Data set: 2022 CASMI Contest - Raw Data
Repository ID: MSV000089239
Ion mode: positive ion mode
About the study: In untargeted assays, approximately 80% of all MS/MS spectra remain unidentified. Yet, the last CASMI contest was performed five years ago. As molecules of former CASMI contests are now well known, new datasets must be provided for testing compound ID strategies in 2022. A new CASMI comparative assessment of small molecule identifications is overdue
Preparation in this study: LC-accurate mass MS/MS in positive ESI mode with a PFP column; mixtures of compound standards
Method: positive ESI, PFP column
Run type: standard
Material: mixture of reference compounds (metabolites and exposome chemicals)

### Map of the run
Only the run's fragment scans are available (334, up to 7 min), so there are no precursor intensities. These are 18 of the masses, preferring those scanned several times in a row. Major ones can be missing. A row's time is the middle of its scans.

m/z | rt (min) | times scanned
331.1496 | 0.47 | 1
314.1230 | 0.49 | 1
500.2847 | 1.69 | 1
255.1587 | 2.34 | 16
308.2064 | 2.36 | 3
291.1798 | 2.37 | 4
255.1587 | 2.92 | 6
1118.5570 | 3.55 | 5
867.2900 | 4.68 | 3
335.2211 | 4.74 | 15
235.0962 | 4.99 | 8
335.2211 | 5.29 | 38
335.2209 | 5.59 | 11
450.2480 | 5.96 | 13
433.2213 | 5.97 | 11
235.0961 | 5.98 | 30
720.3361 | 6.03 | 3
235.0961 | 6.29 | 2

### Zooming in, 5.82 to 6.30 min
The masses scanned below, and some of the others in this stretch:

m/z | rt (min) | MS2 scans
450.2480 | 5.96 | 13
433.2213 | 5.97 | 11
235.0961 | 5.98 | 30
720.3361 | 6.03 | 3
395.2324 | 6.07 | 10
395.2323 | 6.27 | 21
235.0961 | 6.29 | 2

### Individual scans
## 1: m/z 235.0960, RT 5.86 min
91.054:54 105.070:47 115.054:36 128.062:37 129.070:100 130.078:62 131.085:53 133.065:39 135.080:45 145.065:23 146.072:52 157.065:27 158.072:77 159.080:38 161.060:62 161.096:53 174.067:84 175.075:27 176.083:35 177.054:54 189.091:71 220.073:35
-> Likely formula C13H14O4 ([M+H]+, ion C13H15O4+).
Fragment ions:
- m/z 91.054 C7H7+
- m/z 105.070 C8H9+
- m/z 115.054 C9H7+
- m/z 128.062 C10H8+•
- m/z 129.070 C10H9+
- m/z 130.078 C10H10+•
- m/z 131.085 C10H11+
- m/z 133.065 C9H9O+
- m/z 135.080 C9H11O+
- m/z 145.065 C10H9O+ loss of C3H6O3
- m/z 146.072 C10H10O+•
- m/z 157.065 C11H9O+ loss of C2H6O3
- m/z 158.072 C11H10O+•
- m/z 159.080 C11H11O+ loss of C2H4O3
- m/z 161.060 C10H9O2+ loss of C3H6O2
- m/z 161.096 C11H13O+ loss of C2H2O3
- m/z 174.067 C11H10O2+•
- m/z 175.075 C11H11O2+ loss of C2H4O2
- m/z 176.083 C11H12O2+•
- m/z 177.054 C10H9O3+ loss of C3H6O
- m/z 189.091 C12H13O2+ loss of CH2O2
- m/z 220.073 C12H12O4+•

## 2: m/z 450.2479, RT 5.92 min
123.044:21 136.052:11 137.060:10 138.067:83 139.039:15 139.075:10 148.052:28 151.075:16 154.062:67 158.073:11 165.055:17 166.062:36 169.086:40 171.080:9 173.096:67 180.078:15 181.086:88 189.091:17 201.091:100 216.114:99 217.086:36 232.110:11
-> [M+NH4]+, C24H32O7, COc1cc(C2OC(c3cc(OC)c(OC)c(OC)c3)C(C)C2C)cc(OC)c1OC, 3,4-dimethyl-2,5-bis(3,4,5-trimethoxyphenyl)oxolane [level 2]. Class: Lignans, neolignans and related compounds / Furanoid lignans.
Fragment ions:
- m/z 123.044 C7H7O2+
- m/z 136.052 C8H8O2+•
- m/z 137.060 C8H9O2+
- m/z 138.067 C8H10O2+•
- m/z 139.039 C7H7O3+
- m/z 139.075 C8H11O2+
- m/z 148.052 C9H8O2+•
- m/z 151.075 C9H11O2+
- m/z 154.062 C8H10O3+•
- m/z 158.073 C11H10O+•
- m/z 165.055 C9H9O3+
- m/z 166.062 C9H10O3+•
- m/z 169.086 C9H13O3+ (piece *c1cc(OC)c(OC)c(OC)c1)
- m/z 171.080 C12H11O+
- m/z 173.096 C12H13O+
- m/z 180.078 C10H12O3+•
- m/z 181.086 C10H13O3+
- m/z 189.091 C12H13O2+
- m/z 201.091 C13H13O2+
- m/z 216.114 C14H16O2+•
- m/z 217.086 C13H13O3+
- m/z 232.110 C14H16O3+•

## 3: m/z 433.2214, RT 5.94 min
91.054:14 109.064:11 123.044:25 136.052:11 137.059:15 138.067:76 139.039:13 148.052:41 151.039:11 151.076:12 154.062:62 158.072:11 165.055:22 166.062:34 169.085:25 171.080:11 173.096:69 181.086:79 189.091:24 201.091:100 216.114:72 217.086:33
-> Appears at about the same time as scan 2, and together they fit one molecule, C24H32O7, as [M+NH4]+ there and [M+H]+ here. 3,4-dimethyl-2,5-bis(3,4,5-trimethoxyphenyl)oxolane, C24H32O7, [M+H]+, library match (level 2). SMILES COc1cc(C2OC(c3cc(OC)c(OC)c(OC)c3)C(C)C2C)cc(OC)c1OC. Compound class: Lignans, neolignans and related compounds > Furanoid lignans.
Fragment ions:
- m/z 91.054 C7H7+ benzyl/tropylium
- m/z 109.064 C7H9O+
- m/z 123.044 C7H7O2+
- m/z 136.052 C8H8O2+•
- m/z 137.059 C8H9O2+
- m/z 138.067 C8H10O2+•
- m/z 139.039 C7H7O3+
- m/z 148.052 C9H8O2+•
- m/z 151.039 C8H7O3+
- m/z 151.076 C9H11O2+
- m/z 154.062 C8H10O3+•
- m/z 158.072 C11H10O+•
- m/z 165.055 C9H9O3+
- m/z 166.062 C9H10O3+•
- m/z 169.085 C9H13O3+ (piece *c1cc(OC)c(OC)c(OC)c1)
- m/z 171.080 C12H11O+
- m/z 173.096 C12H13O+
- m/z 181.086 C10H13O3+
- m/z 189.091 C12H13O2+
- m/z 201.091 C13H13O2+
- m/z 216.114 C14H16O2+•
- m/z 217.086 C13H13O3+

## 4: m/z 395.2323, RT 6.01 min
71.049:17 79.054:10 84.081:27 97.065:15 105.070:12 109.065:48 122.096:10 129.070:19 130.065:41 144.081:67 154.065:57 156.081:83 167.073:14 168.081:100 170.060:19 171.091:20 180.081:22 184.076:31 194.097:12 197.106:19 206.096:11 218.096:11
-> Candidate ion formulas, none certain: C24H31N2O3+, score 0.83. The first would be C24H30N2O3 as [M+H]+. Under C24H31N2O3+: assigned product ions: 218.096 C16H12N+, 206.096 C15H12N+, 197.106 C13H13N2+, 194.097 C14H12N+, 184.076 C12H10NO+, 180.081 C13H10N+, 171.091 C11H11N2+, 170.060 C11H8NO+, 168.081 C12H10N+, 156.081 C11H10N+, 154.065 C11H8N+, 144.081 C10H10N+, 130.065 C9H8N+, 129.070 C10H9+, 122.096 C8H12N+, 109.065 C7H9O+, 105.070 C8H9+, 97.065 C6H9O+, 84.081 C5H10N+, 79.054 C6H7+, 71.049 C4H7O+. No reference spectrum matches.

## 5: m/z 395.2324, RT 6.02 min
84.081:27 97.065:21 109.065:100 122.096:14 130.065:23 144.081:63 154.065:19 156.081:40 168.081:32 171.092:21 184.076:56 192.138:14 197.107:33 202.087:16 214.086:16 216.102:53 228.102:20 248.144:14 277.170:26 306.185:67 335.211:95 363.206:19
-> Losses from the precursor: CH4O to 363.206, C2H4O2 to 335.211. Candidate ion formulas, none certain: C24H31N2O3+, score 0.86. The first would be C24H30N2O3 as [M+H]+. Under C24H31N2O3+: assigned ions: 363.206 C23H27N2O2+, 335.211 C22H27N2O+, 306.185 C21H24NO+, 277.170 C19H21N2+, 248.144 C18H18N+, 228.102 C14H14NO2+, 216.102 C13H14NO2+, 214.086 C13H12NO2+, 202.087 C12H12NO2+, 197.107 C13H13N2+, 192.138 C12H18NO+, 184.076 C12H10NO+, 171.092 C11H11N2+, 168.081 C12H10N+, 156.081 C11H10N+, 154.065 C11H8N+, 144.081 C10H10N+, 130.065 C9H8N+, 122.096 C8H12N+, 109.065 C7H9O+, 97.065 C6H9O+, 84.081 C5H10N+. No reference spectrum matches.

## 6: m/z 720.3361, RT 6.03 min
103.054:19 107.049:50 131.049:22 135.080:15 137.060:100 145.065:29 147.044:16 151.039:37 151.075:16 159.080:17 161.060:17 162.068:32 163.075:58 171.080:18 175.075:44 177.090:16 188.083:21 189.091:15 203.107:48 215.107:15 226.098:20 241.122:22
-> Low-mass fragments fit 171.080 C12H11O+, 151.075 C9H11O2+, 137.060 C8H9O2+, 107.049 C7H7O+, 103.054 C8H7+. Candidate ion formulas, none certain: C40H50NO11+, score 0.28. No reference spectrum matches.

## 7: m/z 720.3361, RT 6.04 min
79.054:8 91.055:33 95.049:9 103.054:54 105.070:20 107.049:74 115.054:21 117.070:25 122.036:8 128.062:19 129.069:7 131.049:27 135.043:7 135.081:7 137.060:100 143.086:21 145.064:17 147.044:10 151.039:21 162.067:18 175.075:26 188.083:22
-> Low-mass fragments fit 151.039 C8H7O3+, 143.086 C11H11+, 137.060 C8H9O2+, 135.081 C9H11O+, 117.070 C9H9+, 115.054 C9H7+, 107.049 C7H7O+, 105.070 C8H9+, 103.054 C8H7+, 95.049 C6H7O+, 91.055 C7H7+, 79.054 C6H7+. Candidate ion formulas, none certain: C40H50NO11+, score 0.30. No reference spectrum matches.

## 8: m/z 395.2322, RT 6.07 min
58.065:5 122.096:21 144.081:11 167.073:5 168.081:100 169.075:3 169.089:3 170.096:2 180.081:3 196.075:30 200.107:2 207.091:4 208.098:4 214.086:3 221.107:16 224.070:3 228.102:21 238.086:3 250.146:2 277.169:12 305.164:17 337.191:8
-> Composition C24H31N2O3+; not identified further. Class: Ibogan-type alkaloids.
Fragment ions:
- m/z 58.065 C3H8N+
- m/z 122.096 C8H12N+
- m/z 144.081 C10H10N+
- m/z 168.081 C12H10N+
- m/z 196.075 C13H10NO+
- m/z 207.091 C14H11N2+
- m/z 221.107 C15H13N2+
- m/z 228.102 C14H14NO2+
- m/z 277.169 C19H21N2+
- m/z 305.164 C20H21N2O+ loss of C4H10O2
- m/z 337.191 C21H25N2O2+ loss of C3H6O

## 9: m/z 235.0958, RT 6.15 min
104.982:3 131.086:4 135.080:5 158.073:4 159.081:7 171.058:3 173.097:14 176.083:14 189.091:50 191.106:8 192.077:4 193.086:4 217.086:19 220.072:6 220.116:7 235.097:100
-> Likely formula C13H14O4 ([M+H]+, ion C13H15O4+).
Fragment ions:
- m/z 131.086 C10H11+
- m/z 135.080 C9H11O+
- m/z 159.081 C11H11O+ loss of C2H4O3
- m/z 173.097 C12H13O+ loss of CH2O3
- m/z 176.083 C11H12O2+•
- m/z 189.091 C12H13O2+ loss of CH2O2
- m/z 191.106 C12H15O2+ loss of CO2
- m/z 193.086 C11H13O3+ loss of C2H2O
- m/z 217.086 C13H13O3+ loss of H2O
- m/z 220.072 C12H12O4+•
- m/z 235.097 C13H15O4+ (precursor)

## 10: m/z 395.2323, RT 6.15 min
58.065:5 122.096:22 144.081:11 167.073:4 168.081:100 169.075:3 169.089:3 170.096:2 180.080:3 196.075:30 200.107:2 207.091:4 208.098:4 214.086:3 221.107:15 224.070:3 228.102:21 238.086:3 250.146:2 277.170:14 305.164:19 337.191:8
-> Composition C24H31N2O3+; not identified further. Class: Ibogan-type alkaloids.
Fragment ions:
- m/z 58.065 C3H8N+
- m/z 122.096 C8H12N+
- m/z 144.081 C10H10N+
- m/z 168.081 C12H10N+
- m/z 196.075 C13H10NO+
- m/z 221.107 C15H13N2+
- m/z 228.102 C14H14NO2+
- m/z 277.170 C19H21N2+
- m/z 305.164 C20H21N2O+ loss of C4H10O2
- m/z 337.191 C21H25N2O2+ loss of C3H6O

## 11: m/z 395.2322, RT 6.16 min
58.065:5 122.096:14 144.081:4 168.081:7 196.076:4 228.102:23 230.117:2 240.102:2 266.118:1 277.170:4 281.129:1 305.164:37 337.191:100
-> Composition C24H31N2O3+; not identified further.
Fragment ions:
- m/z 58.065 C3H8N+
- m/z 122.096 C8H12N+
- m/z 168.081 C12H10N+
- m/z 196.076 C13H10NO+
- m/z 228.102 C14H14NO2+
- m/z 305.164 C20H21N2O+ loss of C4H10O2
- m/z 337.191 C21H25N2O2+ loss of C3H6O

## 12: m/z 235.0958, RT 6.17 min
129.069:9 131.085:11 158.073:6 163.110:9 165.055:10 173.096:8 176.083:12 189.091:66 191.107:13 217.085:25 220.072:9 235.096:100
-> Likely formula C13H14O4 ([M+H]+, ion C13H15O4+).
Fragment ions:
- m/z 129.069 C10H9+
- m/z 131.085 C10H11+
- m/z 165.055 C9H9O3+ loss of C4H6O
- m/z 173.096 C12H13O+ loss of CH2O3
- m/z 176.083 C11H12O2+•
- m/z 189.091 C12H13O2+ loss of CH2O2
- m/z 191.107 C12H15O2+ loss of CO2
- m/z 217.085 C13H13O3+ loss of H2O
- m/z 220.072 C12H12O4+•
- m/z 235.096 C13H15O4+ (precursor)

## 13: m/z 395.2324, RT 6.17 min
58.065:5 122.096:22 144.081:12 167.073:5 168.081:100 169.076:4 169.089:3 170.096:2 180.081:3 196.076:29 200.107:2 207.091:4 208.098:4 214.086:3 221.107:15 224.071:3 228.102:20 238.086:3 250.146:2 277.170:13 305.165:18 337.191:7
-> Composition C24H31N2O3+; not identified further. Class: Ibogan-type alkaloids.
Fragment ions:
- m/z 58.065 C3H8N+
- m/z 122.096 C8H12N+
- m/z 144.081 C10H10N+
- m/z 168.081 C12H10N+
- m/z 196.076 C13H10NO+
- m/z 207.091 C14H11N2+
- m/z 221.107 C15H13N2+
- m/z 228.102 C14H14NO2+
- m/z 277.170 C19H21N2+
- m/z 305.165 C20H21N2O+ loss of C4H10O2
- m/z 337.191 C21H25N2O2+ loss of C3H6O

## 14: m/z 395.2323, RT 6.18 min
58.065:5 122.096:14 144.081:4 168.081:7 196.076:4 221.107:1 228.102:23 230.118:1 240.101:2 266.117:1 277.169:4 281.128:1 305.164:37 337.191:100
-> Composition C24H31N2O3+; not identified further. Class: Ibogan-type alkaloids.
Fragment ions:
- m/z 58.065 C3H8N+
- m/z 122.096 C8H12N+
- m/z 168.081 C12H10N+
- m/z 196.076 C13H10NO+
- m/z 228.102 C14H14NO2+
- m/z 305.164 C20H21N2O+ loss of C4H10O2
- m/z 337.191 C21H25N2O2+ loss of C3H6O

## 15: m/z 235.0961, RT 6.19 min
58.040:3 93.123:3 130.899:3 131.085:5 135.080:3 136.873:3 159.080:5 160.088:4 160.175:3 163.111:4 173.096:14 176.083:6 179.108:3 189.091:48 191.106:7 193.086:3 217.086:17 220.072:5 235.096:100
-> Likely formula C13H14O4 ([M+H]+, ion C13H15O4+).
Fragment ions:
- m/z 131.085 C10H11+
- m/z 135.080 C9H11O+
- m/z 159.080 C11H11O+ loss of C2H4O3
- m/z 173.096 C12H13O+ loss of CH2O3
- m/z 176.083 C11H12O2+•
- m/z 189.091 C12H13O2+ loss of CH2O2
- m/z 191.106 C12H15O2+ loss of CO2
- m/z 193.086 C11H13O3+ loss of C2H2O
- m/z 217.086 C13H13O3+ loss of H2O
- m/z 235.096 C13H15O4+ (precursor)

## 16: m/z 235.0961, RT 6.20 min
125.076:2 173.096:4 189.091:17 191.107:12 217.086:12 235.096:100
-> Likely formula C13H14O4 ([M+H]+, ion C13H15O4+).
Fragment ions:
- m/z 173.096 C12H13O+ loss of CH2O3
- m/z 189.091 C12H13O2+ loss of CH2O2
- m/z 191.107 C12H15O2+ loss of CO2
- m/z 217.086 C13H13O3+ loss of H2O
- m/z 235.096 C13H15O4+ (precursor)

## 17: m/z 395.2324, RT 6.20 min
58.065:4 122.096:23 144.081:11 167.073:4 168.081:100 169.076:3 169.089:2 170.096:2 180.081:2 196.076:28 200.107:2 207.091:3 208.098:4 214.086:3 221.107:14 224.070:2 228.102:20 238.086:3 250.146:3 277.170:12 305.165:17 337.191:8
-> Composition C24H31N2O3+; not identified further.
Fragment ions:
- m/z 122.096 C8H12N+
- m/z 144.081 C10H10N+
- m/z 168.081 C12H10N+
- m/z 196.076 C13H10NO+
- m/z 221.107 C15H13N2+
- m/z 228.102 C14H14NO2+
- m/z 277.170 C19H21N2+
- m/z 305.165 C20H21N2O+ loss of C4H10O2
- m/z 337.191 C21H25N2O2+ loss of C3H6O

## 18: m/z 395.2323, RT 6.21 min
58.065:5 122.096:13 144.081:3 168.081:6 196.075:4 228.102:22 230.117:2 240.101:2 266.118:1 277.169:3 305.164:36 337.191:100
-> Composition C24H31N2O3+; not identified further. Class: Ibogan-type alkaloids.
Fragment ions:
- m/z 58.065 C3H8N+
- m/z 122.096 C8H12N+
- m/z 168.081 C12H10N+
- m/z 228.102 C14H14NO2+
- m/z 305.164 C20H21N2O+ loss of C4H10O2
- m/z 337.191 C21H25N2O2+ loss of C3H6O

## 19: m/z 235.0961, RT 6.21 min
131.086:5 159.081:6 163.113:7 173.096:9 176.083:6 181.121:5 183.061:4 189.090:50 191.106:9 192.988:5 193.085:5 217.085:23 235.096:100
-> Likely formula C13H14O4 ([M+H]+, ion C13H15O4+).
Fragment ions:
- m/z 131.086 C10H11+
- m/z 159.081 C11H11O+ loss of C2H4O3
- m/z 163.113 C11H15O+ loss of C2O3
- m/z 173.096 C12H13O+ loss of CH2O3
- m/z 176.083 C11H12O2+•
- m/z 189.090 C12H13O2+ loss of CH2O2
- m/z 191.106 C12H15O2+ loss of CO2
- m/z 193.085 C11H13O3+ loss of C2H2O
- m/z 217.085 C13H13O3+ loss of H2O
- m/z 235.096 C13H15O4+ (precursor)

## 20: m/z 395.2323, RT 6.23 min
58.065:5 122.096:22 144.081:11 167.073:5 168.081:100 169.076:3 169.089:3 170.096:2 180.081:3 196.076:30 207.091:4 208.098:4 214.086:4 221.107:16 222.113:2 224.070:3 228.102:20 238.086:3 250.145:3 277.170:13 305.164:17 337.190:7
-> Composition C24H31N2O3+; not identified further. Class: Ibogan-type alkaloids.
Fragment ions:
- m/z 58.065 C3H8N+
- m/z 122.096 C8H12N+
- m/z 144.081 C10H10N+
- m/z 168.081 C12H10N+
- m/z 196.076 C13H10NO+
- m/z 207.091 C14H11N2+
- m/z 221.107 C15H13N2+
- m/z 228.102 C14H14NO2+
- m/z 277.170 C19H21N2+
- m/z 305.164 C20H21N2O+ loss of C4H10O2
- m/z 337.190 C21H25N2O2+ loss of C3H6O

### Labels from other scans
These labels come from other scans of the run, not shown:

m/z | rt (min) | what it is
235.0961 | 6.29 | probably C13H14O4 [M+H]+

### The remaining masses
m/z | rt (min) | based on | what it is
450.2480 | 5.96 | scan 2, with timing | probably [M+NH4]+ of the molecule that gives 433.2213 (C24H32O7)
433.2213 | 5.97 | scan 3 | putatively 3,4-dimethyl-2,5-bis(3,4,5-trimethoxyphenyl)oxolane, C24H32O7 [M+H]+
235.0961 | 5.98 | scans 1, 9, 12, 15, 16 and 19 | probably C13H14O4 [M+H]+
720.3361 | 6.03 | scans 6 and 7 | unassigned
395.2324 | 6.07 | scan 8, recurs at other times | C24H31N2O3+ (perhaps background, or a peak's tail)
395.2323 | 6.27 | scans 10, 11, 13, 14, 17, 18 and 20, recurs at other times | C24H31N2O3+ (perhaps background, or a peak's tail)

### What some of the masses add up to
- At 5.97 min, 2 masses probably come from one molecule, putatively 3,4-dimethyl-2,5-bis(3,4,5-trimethoxyphenyl)oxolane (C24H32O7): 433.2213 [M+H]+ and 450.2480 [M+NH4]+.